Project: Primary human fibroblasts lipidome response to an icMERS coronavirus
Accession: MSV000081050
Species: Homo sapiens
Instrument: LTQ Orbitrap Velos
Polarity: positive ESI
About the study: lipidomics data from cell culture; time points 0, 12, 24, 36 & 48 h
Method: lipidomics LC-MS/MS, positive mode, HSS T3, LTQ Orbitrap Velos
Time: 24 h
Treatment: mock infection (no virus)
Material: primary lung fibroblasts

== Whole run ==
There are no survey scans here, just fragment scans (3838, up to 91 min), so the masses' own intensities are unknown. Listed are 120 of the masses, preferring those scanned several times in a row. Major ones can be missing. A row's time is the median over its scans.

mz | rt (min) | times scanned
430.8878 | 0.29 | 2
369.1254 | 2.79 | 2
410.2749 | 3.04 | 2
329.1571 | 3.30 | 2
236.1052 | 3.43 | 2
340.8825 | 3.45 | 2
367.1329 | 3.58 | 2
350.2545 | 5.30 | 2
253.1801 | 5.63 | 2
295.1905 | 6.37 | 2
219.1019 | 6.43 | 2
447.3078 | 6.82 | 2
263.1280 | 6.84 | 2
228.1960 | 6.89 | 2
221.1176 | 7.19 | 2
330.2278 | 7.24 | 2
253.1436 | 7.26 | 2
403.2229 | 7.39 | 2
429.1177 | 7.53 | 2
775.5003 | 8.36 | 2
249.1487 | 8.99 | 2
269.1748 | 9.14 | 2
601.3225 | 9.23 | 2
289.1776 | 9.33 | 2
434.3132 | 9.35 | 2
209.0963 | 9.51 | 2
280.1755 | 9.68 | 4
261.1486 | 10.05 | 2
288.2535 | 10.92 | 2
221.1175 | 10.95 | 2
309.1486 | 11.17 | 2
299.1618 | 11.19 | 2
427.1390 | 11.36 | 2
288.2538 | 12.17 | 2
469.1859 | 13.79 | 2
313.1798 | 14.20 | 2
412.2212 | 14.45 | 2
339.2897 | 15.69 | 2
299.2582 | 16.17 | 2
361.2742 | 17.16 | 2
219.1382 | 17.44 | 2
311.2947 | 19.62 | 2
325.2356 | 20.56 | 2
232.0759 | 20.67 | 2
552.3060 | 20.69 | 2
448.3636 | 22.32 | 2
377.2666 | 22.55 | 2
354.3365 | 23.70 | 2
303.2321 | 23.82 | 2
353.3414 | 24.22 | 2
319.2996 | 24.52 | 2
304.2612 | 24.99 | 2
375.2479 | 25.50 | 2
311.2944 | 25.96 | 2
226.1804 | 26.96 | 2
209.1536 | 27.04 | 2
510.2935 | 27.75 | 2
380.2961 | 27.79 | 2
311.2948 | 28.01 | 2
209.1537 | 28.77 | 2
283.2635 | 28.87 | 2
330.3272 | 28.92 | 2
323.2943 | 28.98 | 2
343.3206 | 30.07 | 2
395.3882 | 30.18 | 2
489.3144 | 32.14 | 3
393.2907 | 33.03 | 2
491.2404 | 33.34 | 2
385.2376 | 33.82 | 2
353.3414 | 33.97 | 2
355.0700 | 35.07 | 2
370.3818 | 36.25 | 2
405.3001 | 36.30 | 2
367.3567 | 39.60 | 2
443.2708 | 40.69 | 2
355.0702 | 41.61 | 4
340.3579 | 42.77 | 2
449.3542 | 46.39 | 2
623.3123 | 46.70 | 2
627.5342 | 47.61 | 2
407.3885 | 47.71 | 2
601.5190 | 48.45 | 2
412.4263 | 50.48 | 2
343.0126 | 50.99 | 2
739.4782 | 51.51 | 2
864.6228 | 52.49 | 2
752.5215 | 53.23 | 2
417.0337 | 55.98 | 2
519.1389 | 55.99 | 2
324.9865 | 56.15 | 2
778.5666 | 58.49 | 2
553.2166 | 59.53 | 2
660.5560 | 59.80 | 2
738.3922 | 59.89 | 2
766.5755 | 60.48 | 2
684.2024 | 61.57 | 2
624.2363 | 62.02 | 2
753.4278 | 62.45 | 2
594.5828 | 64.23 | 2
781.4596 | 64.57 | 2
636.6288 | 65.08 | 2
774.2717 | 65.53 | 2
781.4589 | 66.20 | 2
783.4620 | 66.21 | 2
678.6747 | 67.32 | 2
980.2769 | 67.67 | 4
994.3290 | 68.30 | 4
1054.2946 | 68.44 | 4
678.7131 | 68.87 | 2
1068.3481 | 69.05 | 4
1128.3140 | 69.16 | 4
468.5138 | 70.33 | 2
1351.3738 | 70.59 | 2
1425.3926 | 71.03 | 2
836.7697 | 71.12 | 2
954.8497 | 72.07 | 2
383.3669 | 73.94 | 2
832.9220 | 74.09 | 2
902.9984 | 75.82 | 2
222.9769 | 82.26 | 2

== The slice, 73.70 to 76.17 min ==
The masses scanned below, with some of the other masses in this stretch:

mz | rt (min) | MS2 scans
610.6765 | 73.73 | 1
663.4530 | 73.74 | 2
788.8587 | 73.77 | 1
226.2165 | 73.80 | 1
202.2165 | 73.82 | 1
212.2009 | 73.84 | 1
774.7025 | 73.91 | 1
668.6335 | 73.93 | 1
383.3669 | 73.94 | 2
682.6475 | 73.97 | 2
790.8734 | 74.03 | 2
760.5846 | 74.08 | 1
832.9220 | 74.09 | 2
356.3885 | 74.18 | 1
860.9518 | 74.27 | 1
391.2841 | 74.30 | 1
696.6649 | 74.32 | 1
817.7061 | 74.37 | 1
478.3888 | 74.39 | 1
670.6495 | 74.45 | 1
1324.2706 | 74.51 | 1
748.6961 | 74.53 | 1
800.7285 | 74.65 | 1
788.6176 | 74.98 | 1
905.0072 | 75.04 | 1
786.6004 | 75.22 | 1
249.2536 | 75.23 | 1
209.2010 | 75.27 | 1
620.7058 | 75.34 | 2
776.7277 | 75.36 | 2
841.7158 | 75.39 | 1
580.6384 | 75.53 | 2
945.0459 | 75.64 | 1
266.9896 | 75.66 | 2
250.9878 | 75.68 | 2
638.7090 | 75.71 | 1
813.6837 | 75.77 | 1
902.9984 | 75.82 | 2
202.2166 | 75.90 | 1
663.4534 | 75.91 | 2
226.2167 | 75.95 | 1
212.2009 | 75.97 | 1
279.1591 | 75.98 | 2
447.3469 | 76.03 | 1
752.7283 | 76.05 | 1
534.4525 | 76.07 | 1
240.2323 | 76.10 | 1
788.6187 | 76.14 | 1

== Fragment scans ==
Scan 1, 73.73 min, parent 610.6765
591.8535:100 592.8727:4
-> Likely inorganic or metal-containing ion. A better scan would help confirm this. (p = 0.78)

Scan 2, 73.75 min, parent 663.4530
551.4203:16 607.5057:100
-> Composition C42H64O4P+; not identified further. A better scan would help confirm this. Much of the strong signal is not assigned to this ion.

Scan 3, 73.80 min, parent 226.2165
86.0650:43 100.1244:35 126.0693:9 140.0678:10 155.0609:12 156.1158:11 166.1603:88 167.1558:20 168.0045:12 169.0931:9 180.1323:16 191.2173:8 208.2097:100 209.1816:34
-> Tentative composition C14H28NO+.

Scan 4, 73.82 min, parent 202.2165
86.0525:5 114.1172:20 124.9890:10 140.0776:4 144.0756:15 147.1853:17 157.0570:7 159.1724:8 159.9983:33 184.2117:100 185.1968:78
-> Tentative composition C12H28NO+. Much of the strong signal is not assigned to this ion.

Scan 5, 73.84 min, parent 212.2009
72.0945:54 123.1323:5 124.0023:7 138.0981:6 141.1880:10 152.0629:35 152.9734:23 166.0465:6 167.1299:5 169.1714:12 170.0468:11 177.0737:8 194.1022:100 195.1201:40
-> Tentative composition C13H26NO+. Much of the strong signal is not assigned to this ion.

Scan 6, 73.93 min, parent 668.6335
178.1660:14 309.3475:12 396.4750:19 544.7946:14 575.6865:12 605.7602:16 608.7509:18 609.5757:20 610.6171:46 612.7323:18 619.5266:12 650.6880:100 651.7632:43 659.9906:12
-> Tentative composition C45H82NO2+. A better scan would help confirm this.

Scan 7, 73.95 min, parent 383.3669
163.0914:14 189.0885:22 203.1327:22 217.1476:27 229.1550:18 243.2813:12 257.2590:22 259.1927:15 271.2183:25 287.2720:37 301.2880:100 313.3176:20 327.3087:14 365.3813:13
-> Tentative composition C28H47+. Much of the strong signal is not assigned to this ion.

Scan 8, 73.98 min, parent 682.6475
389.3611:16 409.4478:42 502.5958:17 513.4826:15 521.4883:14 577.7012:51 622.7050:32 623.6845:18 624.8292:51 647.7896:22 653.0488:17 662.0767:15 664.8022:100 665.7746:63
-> Likely inorganic or metal-containing ion. (p = 0.65)

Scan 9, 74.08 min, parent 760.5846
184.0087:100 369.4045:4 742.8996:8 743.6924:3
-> Composition C42H83NO8P+; not identified further.

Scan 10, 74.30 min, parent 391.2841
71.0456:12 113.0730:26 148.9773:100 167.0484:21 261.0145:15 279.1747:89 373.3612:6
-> Tentative composition C24H39O4+. A better scan would help confirm this. Much of the strong signal is not assigned to this ion.

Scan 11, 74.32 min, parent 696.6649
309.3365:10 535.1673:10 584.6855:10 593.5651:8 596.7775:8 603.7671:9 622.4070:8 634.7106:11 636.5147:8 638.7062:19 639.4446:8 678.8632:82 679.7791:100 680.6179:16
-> Tentative composition C47H86NO2+. A better scan would help confirm this.

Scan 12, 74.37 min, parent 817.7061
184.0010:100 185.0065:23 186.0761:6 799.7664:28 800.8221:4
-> Tentatively the lipid SM 42:1;O2 (C47H95N2O6P, [M+H]+). What was isolated is the M+2 isotope of that ion. (p = 0.54)

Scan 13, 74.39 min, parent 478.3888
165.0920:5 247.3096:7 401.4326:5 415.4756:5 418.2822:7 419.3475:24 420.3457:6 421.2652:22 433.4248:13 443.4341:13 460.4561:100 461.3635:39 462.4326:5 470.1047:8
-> Tentative composition C29H52NO4+. Much of the strong signal is not assigned to this ion.

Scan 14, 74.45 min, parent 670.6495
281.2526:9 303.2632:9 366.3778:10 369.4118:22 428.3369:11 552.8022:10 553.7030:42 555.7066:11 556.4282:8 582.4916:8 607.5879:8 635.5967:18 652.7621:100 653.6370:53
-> Tentative composition C45H84NO2+. Much of the strong signal is not assigned to this ion.

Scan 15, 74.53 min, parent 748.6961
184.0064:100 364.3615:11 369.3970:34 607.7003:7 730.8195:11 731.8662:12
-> Tentative composition C51H90NO2+. A better scan would help confirm this. Much of the strong signal is not assigned to this ion.

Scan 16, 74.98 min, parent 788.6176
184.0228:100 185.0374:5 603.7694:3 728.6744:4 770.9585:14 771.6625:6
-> Tentative composition C44H87NO8P+. A better scan would help confirm this.

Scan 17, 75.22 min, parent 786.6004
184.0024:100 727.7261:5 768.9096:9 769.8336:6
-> Tentative composition C44H85NO8P+. A better scan would help confirm this. (p = 0.73)

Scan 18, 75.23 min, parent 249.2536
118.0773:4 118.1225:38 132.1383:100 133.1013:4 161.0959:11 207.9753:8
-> Fragments with one fitting formula: 132.1383 C7H18NO+, 118.1225 C6H16NO+.

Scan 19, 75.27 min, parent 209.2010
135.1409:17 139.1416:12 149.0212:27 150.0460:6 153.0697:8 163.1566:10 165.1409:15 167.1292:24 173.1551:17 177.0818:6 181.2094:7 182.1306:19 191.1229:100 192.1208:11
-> Composition C13H25N2+; not identified further. A better scan would help confirm this. Much of the strong signal is not assigned to this ion.

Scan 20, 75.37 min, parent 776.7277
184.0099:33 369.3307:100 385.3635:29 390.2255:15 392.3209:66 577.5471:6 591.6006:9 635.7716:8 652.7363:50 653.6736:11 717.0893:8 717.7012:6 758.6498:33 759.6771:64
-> Tentative composition C53H94NO2+. Much of the strong signal is not assigned to this ion.

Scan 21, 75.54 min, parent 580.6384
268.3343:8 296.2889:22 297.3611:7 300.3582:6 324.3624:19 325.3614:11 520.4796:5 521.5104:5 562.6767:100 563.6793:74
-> Likely inorganic or metal-containing ion. (p = 0.80)

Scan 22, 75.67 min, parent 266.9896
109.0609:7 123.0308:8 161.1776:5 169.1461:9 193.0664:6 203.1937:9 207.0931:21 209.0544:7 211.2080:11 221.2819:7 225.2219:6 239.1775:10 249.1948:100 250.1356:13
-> Likely inorganic or metal-containing ion. A better scan would help confirm this. (p = 0.78)

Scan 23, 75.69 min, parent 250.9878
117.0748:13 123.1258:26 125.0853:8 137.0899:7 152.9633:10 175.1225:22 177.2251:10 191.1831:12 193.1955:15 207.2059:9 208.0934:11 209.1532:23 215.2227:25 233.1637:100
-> Likely inorganic or metal-containing ion. A better scan would help confirm this. (p = 0.78)

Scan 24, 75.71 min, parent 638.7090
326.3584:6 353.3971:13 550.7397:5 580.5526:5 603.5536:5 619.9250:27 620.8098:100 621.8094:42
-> Likely inorganic or metal-containing ion. (p = 0.65)

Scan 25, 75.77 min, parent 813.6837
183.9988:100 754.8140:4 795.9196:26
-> Tentative composition C47H94N2O6P+. A better scan would help confirm this.

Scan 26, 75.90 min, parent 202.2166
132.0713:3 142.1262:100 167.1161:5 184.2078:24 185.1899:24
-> Tentative composition C12H28NO+. Much of the strong signal is not assigned to this ion.

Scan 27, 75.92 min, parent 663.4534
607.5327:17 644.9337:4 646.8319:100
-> Composition C42H64O4P+; not identified further. A better scan would help confirm this. Much of the strong signal is not assigned to this ion.

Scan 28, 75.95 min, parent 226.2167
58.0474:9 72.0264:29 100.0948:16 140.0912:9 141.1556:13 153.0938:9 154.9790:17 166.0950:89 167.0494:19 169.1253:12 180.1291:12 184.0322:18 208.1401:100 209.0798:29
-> Composition C14H28NO+; not identified further. A better scan would help confirm this. Much of the strong signal is not assigned to this ion.

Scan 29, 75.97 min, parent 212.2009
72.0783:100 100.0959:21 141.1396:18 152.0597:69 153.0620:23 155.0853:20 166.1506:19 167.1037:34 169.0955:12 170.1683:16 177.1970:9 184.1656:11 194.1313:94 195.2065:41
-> Tentative composition C13H26NO+. Much of the strong signal is not assigned to this ion.

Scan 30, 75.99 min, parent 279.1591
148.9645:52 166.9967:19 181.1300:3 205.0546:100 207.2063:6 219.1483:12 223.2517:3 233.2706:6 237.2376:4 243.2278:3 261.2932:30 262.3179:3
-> Composition C16H23O4+; not identified further. A better scan would help confirm this. Much of the strong signal is not assigned to this ion.

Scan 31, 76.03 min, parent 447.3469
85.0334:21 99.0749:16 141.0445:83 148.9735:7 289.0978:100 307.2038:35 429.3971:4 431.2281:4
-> Tentative composition C28H47O4+. A better scan would help confirm this. Much of the strong signal is not assigned to this ion.

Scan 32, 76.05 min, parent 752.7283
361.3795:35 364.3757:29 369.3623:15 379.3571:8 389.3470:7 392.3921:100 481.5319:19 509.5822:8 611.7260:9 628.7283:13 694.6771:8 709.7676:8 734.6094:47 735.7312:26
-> Tentative composition C51H94NO2+.

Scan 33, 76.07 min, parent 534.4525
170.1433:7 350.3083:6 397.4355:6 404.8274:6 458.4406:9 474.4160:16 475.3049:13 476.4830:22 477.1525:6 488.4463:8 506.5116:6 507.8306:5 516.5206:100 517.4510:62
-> Tentative composition C33H60NO4+. A better scan would help confirm this.

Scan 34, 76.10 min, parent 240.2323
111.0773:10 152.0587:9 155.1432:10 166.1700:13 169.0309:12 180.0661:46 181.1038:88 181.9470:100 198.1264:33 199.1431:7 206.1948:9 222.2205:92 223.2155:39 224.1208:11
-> C15H30NO+; most likely C15H29NO as [M+H]+. No structure assigned. Much of the strong signal is not assigned to this ion.

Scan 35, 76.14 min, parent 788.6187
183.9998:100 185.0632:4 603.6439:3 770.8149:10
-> Tentative composition C44H87NO8P+. A better scan would help confirm this. (p = 0.73).
Assigned peaks:
- 183.9998: C3H7NO6P+

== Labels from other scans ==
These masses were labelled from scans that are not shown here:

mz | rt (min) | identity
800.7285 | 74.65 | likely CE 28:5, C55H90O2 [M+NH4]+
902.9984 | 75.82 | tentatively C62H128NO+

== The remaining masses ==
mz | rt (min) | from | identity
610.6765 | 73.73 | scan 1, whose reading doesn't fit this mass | unknown
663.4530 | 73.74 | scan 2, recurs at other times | probably C42H64O4P+ (the spectrum may be mixed) (perhaps background, or a peak's tail)
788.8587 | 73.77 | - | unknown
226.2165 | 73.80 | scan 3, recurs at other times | tentatively C14H28NO+ (perhaps background, or a peak's tail)
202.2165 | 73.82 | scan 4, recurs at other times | tentatively C12H28NO+ (the spectrum may be mixed) (perhaps background, or a peak's tail)
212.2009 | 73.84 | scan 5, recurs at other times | tentatively C13H26NO+ (the spectrum may be mixed) (perhaps background, or a peak's tail)
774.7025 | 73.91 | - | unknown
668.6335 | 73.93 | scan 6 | tentatively C45H82NO2+
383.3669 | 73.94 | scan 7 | tentatively C28H47+ (the spectrum may be mixed)
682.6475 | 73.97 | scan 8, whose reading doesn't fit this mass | unknown
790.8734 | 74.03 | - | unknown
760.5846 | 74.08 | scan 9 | probably C42H83NO8P+
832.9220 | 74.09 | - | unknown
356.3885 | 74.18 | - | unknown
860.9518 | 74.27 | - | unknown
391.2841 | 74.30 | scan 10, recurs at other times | tentatively C24H39O4+ (the spectrum may be mixed) (perhaps background, or a peak's tail)
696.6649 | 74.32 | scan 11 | tentatively C47H86NO2+
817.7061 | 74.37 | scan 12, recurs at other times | perhaps an isotope peak of C47H96N2O6P+ (perhaps background, or a peak's tail)
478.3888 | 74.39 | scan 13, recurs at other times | tentatively C29H52NO4+ (the spectrum may be mixed) (perhaps background, or a peak's tail)
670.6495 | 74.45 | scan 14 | tentatively C45H84NO2+ (the spectrum may be mixed)
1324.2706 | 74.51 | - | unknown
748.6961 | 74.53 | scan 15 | tentatively C51H90NO2+ (the spectrum may be mixed)
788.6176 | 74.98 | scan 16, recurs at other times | tentatively C44H87NO8P+ (perhaps background, or a peak's tail)
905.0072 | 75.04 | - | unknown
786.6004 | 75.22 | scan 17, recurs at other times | tentatively C44H85NO8P+ (perhaps background, or a peak's tail)
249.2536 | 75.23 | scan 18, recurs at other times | unknown (perhaps background, or a peak's tail)
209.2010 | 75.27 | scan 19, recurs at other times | probably C13H25N2+ (the spectrum may be mixed) (perhaps background, or a peak's tail)
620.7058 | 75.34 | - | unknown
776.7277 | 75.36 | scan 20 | tentatively C53H94NO2+ (the spectrum may be mixed)
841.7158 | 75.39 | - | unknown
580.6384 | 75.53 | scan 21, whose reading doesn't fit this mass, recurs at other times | unknown (perhaps background, or a peak's tail)
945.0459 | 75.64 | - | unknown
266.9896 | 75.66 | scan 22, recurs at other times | probably an inorganic or metal-containing ion (perhaps background, or a peak's tail)
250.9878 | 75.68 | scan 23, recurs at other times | probably an inorganic or metal-containing ion (perhaps background, or a peak's tail)
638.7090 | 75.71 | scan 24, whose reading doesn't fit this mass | unknown
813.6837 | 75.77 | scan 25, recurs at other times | tentatively C47H94N2O6P+ (perhaps background, or a peak's tail)
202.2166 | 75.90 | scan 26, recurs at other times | tentatively C12H28NO+ (the spectrum may be mixed) (perhaps background, or a peak's tail)
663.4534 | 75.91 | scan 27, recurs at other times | probably C42H64O4P+ (the spectrum may be mixed) (perhaps background, or a peak's tail)
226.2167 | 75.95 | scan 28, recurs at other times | probably C14H28NO+ (the spectrum may be mixed) (perhaps background, or a peak's tail)
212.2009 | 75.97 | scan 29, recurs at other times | tentatively C13H26NO+ (the spectrum may be mixed) (perhaps background, or a peak's tail)
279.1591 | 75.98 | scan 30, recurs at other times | probably C16H23O4+ (the spectrum may be mixed) (perhaps background, or a peak's tail)
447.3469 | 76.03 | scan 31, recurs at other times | tentatively C28H47O4+ (the spectrum may be mixed) (perhaps background, or a peak's tail)
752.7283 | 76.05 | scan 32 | tentatively C51H94NO2+
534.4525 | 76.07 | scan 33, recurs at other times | tentatively C33H60NO4+ (perhaps background, or a peak's tail)
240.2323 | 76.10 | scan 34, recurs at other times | probably C15H29NO [M+H]+ (the spectrum may be mixed) (perhaps background, or a peak's tail)
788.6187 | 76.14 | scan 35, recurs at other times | tentatively C44H87NO8P+ (perhaps background, or a peak's tail)